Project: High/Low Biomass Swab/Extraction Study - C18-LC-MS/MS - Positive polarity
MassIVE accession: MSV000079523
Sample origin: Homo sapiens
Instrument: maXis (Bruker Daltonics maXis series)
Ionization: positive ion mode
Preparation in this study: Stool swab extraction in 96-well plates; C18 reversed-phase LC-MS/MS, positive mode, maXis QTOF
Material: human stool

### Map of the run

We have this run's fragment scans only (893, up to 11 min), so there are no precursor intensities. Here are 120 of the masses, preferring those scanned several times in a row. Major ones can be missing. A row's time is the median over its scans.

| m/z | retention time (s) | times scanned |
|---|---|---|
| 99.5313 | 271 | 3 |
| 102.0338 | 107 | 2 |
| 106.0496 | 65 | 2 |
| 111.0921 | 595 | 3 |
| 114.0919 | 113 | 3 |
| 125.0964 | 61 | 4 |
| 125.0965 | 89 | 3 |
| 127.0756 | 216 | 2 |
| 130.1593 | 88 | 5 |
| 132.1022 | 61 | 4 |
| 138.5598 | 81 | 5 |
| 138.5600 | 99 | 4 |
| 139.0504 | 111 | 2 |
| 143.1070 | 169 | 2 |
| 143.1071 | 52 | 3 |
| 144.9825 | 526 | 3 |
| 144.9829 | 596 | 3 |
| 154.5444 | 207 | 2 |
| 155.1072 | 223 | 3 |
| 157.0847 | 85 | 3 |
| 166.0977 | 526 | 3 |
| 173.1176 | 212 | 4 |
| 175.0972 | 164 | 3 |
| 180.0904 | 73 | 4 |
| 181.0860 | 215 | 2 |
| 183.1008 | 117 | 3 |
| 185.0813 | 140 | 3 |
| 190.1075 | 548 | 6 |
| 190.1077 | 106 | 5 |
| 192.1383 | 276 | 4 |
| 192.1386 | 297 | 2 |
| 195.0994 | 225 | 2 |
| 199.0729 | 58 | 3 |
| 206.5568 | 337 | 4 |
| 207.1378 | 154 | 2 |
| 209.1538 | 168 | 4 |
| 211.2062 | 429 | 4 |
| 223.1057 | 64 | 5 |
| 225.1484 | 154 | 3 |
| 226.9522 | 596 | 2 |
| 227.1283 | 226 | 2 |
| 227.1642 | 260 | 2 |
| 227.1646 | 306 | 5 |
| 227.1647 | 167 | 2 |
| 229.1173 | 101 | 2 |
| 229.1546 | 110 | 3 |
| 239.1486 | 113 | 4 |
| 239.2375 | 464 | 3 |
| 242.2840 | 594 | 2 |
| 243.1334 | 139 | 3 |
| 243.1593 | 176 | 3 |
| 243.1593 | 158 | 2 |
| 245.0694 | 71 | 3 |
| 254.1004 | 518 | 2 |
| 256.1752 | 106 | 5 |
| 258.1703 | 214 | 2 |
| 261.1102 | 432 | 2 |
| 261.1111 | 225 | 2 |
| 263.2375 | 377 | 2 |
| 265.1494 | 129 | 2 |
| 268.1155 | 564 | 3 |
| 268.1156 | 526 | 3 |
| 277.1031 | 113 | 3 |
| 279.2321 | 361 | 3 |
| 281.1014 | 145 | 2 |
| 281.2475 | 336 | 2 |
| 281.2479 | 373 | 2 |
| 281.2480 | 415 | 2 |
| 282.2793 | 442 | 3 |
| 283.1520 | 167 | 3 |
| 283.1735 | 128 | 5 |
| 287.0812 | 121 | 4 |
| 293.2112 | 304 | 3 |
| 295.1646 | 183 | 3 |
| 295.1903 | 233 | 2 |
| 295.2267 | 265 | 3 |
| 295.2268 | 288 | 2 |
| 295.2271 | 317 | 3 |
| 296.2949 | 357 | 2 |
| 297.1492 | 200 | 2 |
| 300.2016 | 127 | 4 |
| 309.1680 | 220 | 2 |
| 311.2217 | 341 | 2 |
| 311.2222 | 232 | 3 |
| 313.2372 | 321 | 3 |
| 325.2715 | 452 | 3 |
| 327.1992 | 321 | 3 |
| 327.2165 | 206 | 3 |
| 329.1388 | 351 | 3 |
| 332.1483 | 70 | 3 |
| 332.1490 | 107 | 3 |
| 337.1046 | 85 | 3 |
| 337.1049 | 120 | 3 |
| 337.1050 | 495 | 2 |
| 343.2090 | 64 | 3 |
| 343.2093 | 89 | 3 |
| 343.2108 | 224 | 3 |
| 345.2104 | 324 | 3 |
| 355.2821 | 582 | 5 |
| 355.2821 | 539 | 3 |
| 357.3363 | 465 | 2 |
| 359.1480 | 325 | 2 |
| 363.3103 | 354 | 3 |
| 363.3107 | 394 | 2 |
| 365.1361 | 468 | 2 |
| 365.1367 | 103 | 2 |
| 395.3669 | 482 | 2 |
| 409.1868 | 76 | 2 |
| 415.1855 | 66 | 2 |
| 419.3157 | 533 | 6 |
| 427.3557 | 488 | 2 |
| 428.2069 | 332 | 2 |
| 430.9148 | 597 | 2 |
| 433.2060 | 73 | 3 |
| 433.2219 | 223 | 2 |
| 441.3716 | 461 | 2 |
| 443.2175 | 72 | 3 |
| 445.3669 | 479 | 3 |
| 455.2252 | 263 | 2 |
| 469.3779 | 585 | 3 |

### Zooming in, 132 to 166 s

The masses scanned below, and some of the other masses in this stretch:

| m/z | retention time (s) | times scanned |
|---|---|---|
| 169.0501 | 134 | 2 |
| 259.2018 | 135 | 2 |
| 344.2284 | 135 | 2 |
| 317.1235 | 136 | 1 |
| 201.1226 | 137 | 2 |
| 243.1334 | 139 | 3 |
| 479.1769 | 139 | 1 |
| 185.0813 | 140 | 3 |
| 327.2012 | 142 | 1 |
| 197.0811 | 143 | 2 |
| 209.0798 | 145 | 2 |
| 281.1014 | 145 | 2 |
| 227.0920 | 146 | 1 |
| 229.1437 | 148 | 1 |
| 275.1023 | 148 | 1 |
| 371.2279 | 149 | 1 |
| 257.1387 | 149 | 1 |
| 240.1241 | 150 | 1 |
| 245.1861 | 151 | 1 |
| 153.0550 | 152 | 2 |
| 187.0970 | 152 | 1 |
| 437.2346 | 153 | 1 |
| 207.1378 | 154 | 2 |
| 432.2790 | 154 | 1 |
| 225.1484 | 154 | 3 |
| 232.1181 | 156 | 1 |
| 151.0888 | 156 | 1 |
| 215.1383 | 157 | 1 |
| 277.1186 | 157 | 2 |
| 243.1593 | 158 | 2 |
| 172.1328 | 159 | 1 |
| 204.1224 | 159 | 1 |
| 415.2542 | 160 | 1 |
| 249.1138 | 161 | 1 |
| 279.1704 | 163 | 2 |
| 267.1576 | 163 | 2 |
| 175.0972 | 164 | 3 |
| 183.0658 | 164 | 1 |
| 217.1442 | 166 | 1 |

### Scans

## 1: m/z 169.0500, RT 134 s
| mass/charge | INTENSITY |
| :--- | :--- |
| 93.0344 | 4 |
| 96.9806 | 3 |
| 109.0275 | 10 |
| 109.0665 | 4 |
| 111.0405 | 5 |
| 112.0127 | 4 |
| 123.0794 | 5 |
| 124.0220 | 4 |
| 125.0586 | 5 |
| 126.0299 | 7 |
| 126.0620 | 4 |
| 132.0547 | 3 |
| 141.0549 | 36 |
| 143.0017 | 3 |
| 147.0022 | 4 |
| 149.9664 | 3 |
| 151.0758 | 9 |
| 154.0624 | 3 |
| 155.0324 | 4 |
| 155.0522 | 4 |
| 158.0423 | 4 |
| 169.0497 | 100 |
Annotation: Ion formula C8H9O4+; adduct and structure open.
Peak assignments: 93.0344 = C6H5O+ (C2H4O3 lost) | 109.0275 = C6H5O2+ (C2H4O2 lost) | 125.0586 = C7H9O2+ (CO2 lost) | 141.0549 = C7H9O3+ (CO lost) | 169.0497 = precursor

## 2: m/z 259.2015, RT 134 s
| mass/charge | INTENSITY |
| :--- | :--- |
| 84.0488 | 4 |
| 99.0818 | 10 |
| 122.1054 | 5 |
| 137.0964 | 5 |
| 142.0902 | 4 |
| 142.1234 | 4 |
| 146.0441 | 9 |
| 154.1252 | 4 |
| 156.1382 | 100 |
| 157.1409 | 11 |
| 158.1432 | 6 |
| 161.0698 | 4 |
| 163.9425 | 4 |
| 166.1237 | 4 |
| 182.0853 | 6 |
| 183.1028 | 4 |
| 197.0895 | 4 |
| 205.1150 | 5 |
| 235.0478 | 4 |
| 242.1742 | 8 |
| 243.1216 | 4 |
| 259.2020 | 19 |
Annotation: Best ion formula, uncertain: C13H27N2O3+.
Peak assignments: 99.0818 = C6H11O+ | 137.0964 = C9H13O+ | 142.1234 = C8H16NO+ | 156.1382 = C9H18NO+ | 242.1742 = C13H24NO3+ (NH3 lost) | 259.2020 = precursor

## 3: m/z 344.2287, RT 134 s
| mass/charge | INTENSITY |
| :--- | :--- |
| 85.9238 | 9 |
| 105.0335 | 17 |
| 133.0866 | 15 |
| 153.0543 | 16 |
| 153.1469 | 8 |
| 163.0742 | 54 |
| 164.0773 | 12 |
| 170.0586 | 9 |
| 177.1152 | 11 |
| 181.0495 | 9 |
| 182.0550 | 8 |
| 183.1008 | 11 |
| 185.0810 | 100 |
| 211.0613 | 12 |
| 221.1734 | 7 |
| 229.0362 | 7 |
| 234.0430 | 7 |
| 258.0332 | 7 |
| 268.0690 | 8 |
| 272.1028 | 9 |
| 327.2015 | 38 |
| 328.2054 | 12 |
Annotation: [M+NH4]+ of C14H30O8, probably heptaethylene glycol, OCCOCCOCCOCCOCCOCCOCCO. This scan alone may not settle the call.
Peak assignments: 105.0335 = C7H5O+ | 133.0866 = C6H13O3+ | 153.0543 = C8H9O3+ | 163.0742 = C10H11O2+ | 183.1008 = C10H15O3+ | 185.0810 = C9H13O4+ | 221.1734 = C11H25O4+ | 327.2015 = C14H31O8+ (NH3 lost)
Structure candidates for C14H30O8 [M+NH4]+, most likely first: heptaethylene glycol, OCCOCCOCCOCCOCCOCCOCCO: 74% | none of these: 26%

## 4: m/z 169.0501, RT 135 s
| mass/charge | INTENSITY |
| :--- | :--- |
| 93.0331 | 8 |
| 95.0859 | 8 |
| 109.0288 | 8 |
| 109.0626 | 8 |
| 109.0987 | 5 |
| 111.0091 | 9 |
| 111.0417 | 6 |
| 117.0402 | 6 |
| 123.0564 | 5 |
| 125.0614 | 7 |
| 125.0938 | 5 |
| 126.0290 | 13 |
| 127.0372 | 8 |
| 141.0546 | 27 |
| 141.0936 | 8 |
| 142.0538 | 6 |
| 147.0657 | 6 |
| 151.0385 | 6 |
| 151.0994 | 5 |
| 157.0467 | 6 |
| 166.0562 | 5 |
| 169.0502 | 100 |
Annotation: Ion formula C8H9O4+; adduct and structure open.

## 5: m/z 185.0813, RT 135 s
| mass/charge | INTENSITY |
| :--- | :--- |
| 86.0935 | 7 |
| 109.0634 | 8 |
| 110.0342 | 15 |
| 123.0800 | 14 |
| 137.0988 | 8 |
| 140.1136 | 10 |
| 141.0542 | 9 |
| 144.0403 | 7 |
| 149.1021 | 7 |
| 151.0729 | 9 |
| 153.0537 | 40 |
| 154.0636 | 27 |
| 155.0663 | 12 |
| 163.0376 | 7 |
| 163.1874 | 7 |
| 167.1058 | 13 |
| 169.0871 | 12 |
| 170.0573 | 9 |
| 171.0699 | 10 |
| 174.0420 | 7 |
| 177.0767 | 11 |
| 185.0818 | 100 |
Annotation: Ion formula C9H13O4+; adduct and structure open. Possibly formed in the source.

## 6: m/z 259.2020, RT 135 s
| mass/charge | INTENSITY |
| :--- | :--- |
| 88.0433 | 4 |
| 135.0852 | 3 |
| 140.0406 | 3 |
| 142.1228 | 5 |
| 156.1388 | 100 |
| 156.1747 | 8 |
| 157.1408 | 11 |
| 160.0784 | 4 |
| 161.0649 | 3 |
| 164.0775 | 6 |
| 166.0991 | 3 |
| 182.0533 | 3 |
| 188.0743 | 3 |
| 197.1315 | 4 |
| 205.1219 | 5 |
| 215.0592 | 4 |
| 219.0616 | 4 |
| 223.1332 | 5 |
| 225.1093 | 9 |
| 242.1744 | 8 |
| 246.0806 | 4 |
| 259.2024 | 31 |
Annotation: Best ion formula, uncertain: C13H27N2O3+.
Peak assignments: 142.1228 = C8H16NO+ | 156.1388 = C9H18NO+ | 156.1747 = C10H22N+ | 242.1744 = C13H24NO3+ (NH3 lost) | 259.2024 = precursor

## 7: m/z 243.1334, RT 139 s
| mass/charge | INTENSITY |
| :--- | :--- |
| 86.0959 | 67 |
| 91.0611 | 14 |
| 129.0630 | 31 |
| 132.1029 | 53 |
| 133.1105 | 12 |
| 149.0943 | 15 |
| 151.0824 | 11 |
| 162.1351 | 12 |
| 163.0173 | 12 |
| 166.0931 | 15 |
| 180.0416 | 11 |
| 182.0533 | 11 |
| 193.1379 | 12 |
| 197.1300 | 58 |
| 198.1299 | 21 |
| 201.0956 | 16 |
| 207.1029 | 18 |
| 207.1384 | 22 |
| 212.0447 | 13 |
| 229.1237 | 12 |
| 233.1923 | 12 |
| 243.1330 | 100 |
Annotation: Best ion formula, uncertain: C11H19N2O4+.

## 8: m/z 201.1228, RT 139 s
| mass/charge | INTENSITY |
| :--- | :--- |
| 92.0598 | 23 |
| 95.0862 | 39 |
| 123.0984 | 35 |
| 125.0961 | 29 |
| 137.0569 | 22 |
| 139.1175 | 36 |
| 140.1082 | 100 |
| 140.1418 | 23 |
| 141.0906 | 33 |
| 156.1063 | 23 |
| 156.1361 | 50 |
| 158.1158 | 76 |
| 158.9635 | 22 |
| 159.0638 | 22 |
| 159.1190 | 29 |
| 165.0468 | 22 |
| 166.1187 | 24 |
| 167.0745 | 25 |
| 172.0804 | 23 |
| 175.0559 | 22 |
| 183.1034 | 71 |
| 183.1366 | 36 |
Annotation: Ion formula C9H17N2O3+; adduct and structure open. This scan alone may not settle the call. Much of the strong signal is not assigned to this ion.

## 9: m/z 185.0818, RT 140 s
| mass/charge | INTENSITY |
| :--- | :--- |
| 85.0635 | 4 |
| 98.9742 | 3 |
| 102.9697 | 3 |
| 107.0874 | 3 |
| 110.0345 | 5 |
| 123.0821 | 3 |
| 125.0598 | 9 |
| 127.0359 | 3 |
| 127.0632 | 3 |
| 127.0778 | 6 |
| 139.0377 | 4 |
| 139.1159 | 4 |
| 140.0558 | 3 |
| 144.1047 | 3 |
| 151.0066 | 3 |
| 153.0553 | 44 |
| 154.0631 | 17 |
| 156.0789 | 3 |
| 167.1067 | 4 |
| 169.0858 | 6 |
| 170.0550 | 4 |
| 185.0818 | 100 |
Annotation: Ion formula C9H13O4+; adduct and structure open. Possibly formed in the source.
Peak assignments: 85.0635 = C5H9O+ | 125.0598 = C7H9O2+ (C2H4O2 lost) | 139.0377 = C7H7O3+ (C2H6O lost) | 153.0553 = C8H9O3+ (CH4O lost) | 185.0818 = precursor

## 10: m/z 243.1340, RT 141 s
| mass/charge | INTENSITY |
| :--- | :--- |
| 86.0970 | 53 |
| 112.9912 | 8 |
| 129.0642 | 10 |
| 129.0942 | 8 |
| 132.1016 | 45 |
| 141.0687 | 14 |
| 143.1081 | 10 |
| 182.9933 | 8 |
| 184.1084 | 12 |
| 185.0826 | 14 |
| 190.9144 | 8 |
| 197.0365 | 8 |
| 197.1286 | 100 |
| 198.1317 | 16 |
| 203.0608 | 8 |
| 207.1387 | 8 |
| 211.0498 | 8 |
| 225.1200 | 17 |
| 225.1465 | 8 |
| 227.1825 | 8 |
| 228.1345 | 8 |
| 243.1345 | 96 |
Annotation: Likely formula C11H18N2O4 ([M+H]+, ion C11H19N2O4+).
Peak assignments: 86.0970 = C5H12N+ | 132.1016 = C6H14NO2+ | 143.1081 = C8H15O2+ | 185.0826 = C9H13O4+ (C2H6N2 lost) | 197.1286 = C10H17N2O2+ (CH2O2 lost) | 243.1345 = precursor
Structure candidates for C11H18N2O4 [M+H]+, most likely first: Pyroglutamylleucine, CC(C)CC(NC(=O)C1CCC(=O)N1)C(=O)O: 37% | PyroglutamylIsoleucine, CCC(C)C(NC(=O)C1CCC(=O)N1)C(=O)O: 19% | none of these: 44%

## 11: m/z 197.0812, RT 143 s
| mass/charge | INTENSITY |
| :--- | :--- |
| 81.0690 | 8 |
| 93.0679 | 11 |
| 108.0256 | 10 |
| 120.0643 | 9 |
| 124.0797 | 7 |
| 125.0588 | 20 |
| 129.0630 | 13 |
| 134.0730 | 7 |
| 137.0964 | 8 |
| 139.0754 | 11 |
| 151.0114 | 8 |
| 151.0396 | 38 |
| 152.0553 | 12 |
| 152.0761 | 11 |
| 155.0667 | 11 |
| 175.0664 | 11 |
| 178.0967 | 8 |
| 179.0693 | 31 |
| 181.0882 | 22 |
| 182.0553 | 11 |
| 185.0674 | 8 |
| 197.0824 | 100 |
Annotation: Ion formula C10H13O4+; adduct and structure open.

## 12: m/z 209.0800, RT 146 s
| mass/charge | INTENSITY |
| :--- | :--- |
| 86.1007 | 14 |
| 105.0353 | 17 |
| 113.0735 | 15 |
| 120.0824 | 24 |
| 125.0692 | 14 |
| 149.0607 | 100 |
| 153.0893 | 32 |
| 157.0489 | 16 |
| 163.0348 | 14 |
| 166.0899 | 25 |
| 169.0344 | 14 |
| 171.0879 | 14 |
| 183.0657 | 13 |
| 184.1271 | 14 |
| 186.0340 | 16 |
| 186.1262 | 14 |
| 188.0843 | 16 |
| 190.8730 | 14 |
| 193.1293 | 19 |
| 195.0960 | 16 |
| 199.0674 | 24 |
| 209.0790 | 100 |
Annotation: Unknown.

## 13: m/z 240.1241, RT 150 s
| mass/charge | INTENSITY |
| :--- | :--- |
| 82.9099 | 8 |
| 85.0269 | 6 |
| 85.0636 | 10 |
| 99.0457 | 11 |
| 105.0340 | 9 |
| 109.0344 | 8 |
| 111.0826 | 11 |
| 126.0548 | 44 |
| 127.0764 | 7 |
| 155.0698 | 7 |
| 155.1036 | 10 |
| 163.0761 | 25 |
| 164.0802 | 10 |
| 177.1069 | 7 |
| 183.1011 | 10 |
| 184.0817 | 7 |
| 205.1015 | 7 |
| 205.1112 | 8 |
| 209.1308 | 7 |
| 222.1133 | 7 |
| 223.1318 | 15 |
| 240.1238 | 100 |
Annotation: Mass differences fit H2O to 222.1133, C5H7NO3 to 111.0826. By mass alone: 99.0457 C5H7O2+.

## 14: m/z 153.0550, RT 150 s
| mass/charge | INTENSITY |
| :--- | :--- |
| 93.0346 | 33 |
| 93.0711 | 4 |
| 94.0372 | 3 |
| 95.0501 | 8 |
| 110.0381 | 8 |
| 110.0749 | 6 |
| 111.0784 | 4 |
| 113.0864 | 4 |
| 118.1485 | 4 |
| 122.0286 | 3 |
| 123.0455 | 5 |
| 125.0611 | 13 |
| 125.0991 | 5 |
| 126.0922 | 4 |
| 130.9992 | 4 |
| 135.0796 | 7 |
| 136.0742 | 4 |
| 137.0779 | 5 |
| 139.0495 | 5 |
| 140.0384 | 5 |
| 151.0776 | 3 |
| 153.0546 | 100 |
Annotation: Likely formula C8H8O3 ([M+H]+, ion C8H9O3+).

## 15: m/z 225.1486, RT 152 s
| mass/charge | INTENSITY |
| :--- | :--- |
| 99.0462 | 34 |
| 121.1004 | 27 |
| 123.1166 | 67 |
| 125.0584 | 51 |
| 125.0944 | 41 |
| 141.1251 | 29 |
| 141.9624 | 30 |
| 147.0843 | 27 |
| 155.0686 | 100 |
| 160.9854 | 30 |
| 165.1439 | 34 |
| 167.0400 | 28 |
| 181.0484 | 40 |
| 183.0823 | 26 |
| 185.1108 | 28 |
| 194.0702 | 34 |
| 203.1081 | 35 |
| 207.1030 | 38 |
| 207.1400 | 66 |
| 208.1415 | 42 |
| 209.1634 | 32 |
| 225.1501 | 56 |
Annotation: Ion formula C13H21O3+; adduct and structure open. This scan alone may not settle the call. Much of the strong signal is not assigned to this ion.

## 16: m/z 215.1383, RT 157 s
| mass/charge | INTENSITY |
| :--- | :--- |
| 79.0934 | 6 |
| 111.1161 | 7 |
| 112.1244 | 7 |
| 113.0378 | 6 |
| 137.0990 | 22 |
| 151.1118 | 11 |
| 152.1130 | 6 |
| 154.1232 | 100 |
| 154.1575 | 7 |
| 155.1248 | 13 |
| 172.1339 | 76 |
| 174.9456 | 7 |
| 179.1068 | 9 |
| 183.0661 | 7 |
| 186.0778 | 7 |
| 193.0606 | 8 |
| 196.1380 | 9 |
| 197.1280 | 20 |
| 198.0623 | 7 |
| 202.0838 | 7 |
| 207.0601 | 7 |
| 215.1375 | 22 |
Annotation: Best ion formula, uncertain: C10H19N2O3+.
Peak assignments: 111.1161 = C8H15+ | 113.0378 = C9H5+ | 154.1232 = C9H16NO+ (CH3NO2 lost) | 172.1339 = C9H18NO2+ (HNCO lost) | 197.1280 = C10H17N2O2+ (H2O lost) | 215.1375 = precursor
Structure candidates for C10H18N2O3 [M+H]+, most likely first: Dethiobiotin, CC1NC(=O)NC1CCCCCC(=O)O: 10% | none of these: 90%

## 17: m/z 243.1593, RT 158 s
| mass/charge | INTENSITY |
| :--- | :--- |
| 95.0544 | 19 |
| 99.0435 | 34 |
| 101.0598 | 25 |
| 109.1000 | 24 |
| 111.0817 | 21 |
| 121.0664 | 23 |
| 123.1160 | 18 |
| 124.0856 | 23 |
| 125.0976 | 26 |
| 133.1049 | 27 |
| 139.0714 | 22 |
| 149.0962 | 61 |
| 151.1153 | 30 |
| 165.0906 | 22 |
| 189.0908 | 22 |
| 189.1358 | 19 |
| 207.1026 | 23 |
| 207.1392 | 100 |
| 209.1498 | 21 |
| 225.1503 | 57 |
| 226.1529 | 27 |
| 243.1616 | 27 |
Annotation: Mass differences fit 2 H2O to 207.1392. By mass alone: 125.0976 C8H13O+, 111.0817 C7H11O+.

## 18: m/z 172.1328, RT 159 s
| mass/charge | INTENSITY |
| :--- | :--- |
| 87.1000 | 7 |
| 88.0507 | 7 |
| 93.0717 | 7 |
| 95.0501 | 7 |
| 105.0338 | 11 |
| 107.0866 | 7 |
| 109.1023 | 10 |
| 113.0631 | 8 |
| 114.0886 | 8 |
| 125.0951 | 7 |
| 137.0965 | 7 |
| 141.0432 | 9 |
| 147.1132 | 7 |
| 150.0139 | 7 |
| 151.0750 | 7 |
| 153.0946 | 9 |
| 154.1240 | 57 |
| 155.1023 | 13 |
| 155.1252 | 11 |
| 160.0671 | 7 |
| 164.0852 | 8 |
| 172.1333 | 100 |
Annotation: Likely formula C9H17NO2 ([M+H]+, ion C9H18NO2+).

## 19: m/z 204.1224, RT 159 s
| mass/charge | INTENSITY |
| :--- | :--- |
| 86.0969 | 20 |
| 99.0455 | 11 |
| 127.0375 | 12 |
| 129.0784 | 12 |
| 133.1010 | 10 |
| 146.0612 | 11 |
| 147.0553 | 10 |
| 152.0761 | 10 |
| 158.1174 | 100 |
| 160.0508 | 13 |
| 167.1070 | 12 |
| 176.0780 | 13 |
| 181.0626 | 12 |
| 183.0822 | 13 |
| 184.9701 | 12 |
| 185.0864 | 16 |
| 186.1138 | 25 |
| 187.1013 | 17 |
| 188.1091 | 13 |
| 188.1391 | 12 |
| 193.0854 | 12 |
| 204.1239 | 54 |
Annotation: Best ion formula, uncertain: C9H18NO4+.

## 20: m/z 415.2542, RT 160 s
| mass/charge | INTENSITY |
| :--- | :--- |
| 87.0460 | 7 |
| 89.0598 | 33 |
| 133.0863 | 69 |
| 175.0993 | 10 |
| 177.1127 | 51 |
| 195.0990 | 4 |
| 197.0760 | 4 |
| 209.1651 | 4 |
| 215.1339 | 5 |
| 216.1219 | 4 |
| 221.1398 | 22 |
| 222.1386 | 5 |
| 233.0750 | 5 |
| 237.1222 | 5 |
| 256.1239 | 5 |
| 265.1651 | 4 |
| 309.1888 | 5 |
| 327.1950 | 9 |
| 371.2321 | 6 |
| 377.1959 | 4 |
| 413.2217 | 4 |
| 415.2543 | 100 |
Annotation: [M+H]+ of C18H38O10, probably Nonaethylene glycol, OCCOCCOCCOCCOCCOCCOCCOCCOCCO. This scan alone may not settle the call.
Peak assignments: 89.0598 = C4H9O2+ | 133.0863 = C6H13O3+ | 177.1127 = C8H17O4+ | 221.1398 = C10H21O5+ | 265.1651 = C12H25O6+ | 309.1888 = C14H29O7+ | 415.2543 = precursor
Structure candidates for C18H38O10 [M+H]+, most likely first: Nonaethylene glycol, OCCOCCOCCOCCOCCOCCOCCOCCOCCO: 77% | OCCOCCOCCOCC(COCCO)COCCOCCOCCO: 5% | OCCOCCOCCOCCOCCOCC(O)CCC(CO)(CO)CO: 3% | none of these: 15%

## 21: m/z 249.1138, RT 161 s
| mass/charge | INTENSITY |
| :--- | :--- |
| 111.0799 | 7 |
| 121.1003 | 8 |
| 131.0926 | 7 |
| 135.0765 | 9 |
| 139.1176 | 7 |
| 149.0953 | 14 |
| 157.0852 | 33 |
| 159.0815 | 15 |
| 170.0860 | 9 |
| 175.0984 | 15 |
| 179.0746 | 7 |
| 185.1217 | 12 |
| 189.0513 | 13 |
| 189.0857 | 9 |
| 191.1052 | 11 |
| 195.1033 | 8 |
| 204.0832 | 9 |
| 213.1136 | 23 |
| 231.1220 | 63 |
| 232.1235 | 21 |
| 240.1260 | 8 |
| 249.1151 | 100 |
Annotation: Not annotated.

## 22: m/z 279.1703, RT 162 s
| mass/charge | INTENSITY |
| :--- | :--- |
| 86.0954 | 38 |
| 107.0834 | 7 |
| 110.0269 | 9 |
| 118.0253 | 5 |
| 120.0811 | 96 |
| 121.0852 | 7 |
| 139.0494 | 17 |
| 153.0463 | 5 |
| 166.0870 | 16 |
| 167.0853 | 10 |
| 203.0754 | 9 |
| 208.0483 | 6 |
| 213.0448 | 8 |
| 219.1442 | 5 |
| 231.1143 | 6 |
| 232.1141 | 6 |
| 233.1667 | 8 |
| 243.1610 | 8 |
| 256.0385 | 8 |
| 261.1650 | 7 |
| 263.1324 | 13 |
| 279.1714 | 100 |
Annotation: Likely formula C15H22N2O3 ([M+H]+, ion C15H23N2O3+).
Peak assignments: 86.0954 = C5H12N+ | 120.0811 = C8H10N+ | 139.0494 = C6H7N2O2+ | 166.0870 = C9H12NO2+ | 167.0853 = C13H11+ | 231.1143 = C13H15N2O2+ | 233.1667 = C14H21N2O+ (CH2O2 lost) | 279.1714 = precursor
Structure candidates for C15H22N2O3 [M+H]+, most likely first: H-Leu-Phe-OH, CC(C)CC(N)C(=O)NC(Cc1ccccc1)C(=O)O: 14% | H-Ile-Phe, CCC(C)C(N)C(=O)NC(Cc1ccccc1)C(=O)O: 12% | none of these: 74%

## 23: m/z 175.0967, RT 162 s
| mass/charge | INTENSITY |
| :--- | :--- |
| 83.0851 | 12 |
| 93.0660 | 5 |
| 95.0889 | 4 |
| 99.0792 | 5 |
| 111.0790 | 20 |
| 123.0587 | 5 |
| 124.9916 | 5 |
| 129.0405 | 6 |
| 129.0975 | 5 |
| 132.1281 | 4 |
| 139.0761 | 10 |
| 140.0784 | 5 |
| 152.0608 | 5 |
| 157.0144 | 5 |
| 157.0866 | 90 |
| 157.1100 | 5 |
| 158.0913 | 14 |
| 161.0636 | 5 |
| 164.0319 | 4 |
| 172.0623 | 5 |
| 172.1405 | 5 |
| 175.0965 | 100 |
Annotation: Likely formula C8H14O4 ([M+H]+, ion C8H15O4+). This scan alone may not settle the call.
Peak assignments: 83.0851 = C6H11+ (C2H4O4 lost) | 99.0792 = C6H11O+ (C2H4O3 lost) | 111.0790 = C7H11O+ (CH2O2 + H2O lost) | 139.0761 = C8H11O2+ (2 H2O lost) | 157.0866 = C8H13O3+ (H2O lost) | 175.0965 = precursor
Structure candidates for C8H14O4 [M+H]+, most likely first: Suberic acid, O=C(O)CCCCCCC(=O)O: 17% | none of these: 83%

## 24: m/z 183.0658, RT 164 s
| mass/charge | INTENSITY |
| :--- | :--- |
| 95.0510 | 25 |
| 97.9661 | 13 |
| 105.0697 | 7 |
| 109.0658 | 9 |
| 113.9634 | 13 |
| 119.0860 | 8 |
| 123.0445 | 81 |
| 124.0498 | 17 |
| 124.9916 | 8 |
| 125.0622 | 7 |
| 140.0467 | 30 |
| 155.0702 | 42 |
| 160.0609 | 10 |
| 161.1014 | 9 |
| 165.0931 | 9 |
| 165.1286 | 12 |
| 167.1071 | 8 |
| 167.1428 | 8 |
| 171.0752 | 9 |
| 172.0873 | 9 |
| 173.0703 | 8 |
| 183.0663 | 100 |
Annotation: Likely formula C9H10O4 ([M+H]+, ion C9H11O4+).
Peak assignments: 105.0697 = C8H9+ (CH2O4 lost) | 109.0658 = C7H9O+ (C2H2O3 lost) | 123.0445 = C7H7O2+ (C2H4O2 lost) | 155.0702 = C8H11O3+ (CO lost) | 183.0663 = precursor
Structure candidates for C9H10O4 [M+H]+, most likely first: Syringaldehyde, COc1cc(C=O)cc(OC)c1O: 25% | 2-hydroxy-4,6-dimethoxybenzaldehyde, COc1cc(O)c(C=O)c(OC)c1: 7% | none of these: 68%

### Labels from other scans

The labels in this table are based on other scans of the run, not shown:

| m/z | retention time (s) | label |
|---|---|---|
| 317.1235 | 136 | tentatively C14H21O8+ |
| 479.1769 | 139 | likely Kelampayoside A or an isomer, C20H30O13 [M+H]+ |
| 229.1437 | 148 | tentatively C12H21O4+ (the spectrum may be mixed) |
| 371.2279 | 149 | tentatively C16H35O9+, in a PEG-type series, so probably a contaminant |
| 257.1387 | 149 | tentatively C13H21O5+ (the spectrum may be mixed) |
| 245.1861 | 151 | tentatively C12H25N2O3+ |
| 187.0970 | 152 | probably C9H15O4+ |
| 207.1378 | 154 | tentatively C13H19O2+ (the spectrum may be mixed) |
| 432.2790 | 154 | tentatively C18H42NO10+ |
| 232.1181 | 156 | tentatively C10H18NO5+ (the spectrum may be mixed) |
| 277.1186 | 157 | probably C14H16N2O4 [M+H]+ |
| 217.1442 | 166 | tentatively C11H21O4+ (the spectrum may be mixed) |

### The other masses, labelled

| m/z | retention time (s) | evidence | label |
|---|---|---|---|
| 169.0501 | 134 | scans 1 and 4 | C8H9O4+ |
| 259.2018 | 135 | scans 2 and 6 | tentatively C13H27N2O3+ |
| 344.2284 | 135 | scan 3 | likely heptaethylene glycol, C14H30O8 [M+NH4]+, usually a lab contaminant |
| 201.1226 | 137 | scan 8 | probably C9H17N2O3+ (the spectrum may be mixed) |
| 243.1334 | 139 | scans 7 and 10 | probably C11H18N2O4 [M+H]+ |
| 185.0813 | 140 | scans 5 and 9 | probably C9H13O4+ |
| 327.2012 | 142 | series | likely a PEG-type polymer or detergent, one of a series with steps of C2H4O |
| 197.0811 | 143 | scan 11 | probably C10H13O4+ |
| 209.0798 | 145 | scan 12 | unknown |
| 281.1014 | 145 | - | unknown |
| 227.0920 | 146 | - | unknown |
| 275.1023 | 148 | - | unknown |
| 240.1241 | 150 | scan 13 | unknown |
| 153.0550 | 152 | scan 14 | probably C8H8O3 [M+H]+ |
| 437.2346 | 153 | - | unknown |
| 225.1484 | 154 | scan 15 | probably C13H21O3+ (the spectrum may be mixed) |
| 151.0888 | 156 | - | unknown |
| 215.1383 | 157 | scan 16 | tentatively C10H19N2O3+ |
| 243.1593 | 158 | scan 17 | unknown |
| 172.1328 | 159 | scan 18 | probably C9H17NO2 [M+H]+ |
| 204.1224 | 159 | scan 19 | tentatively C9H18NO4+ |
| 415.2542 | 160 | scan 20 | likely Nonaethylene glycol, C18H38O10 [M+H]+, usually a lab contaminant |
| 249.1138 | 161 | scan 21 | unknown |
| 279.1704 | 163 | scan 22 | probably C15H22N2O3 [M+H]+ |
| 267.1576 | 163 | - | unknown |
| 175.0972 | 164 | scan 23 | probably C8H14O4 [M+H]+ |
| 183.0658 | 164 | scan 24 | probably C9H10O4 [M+H]+ |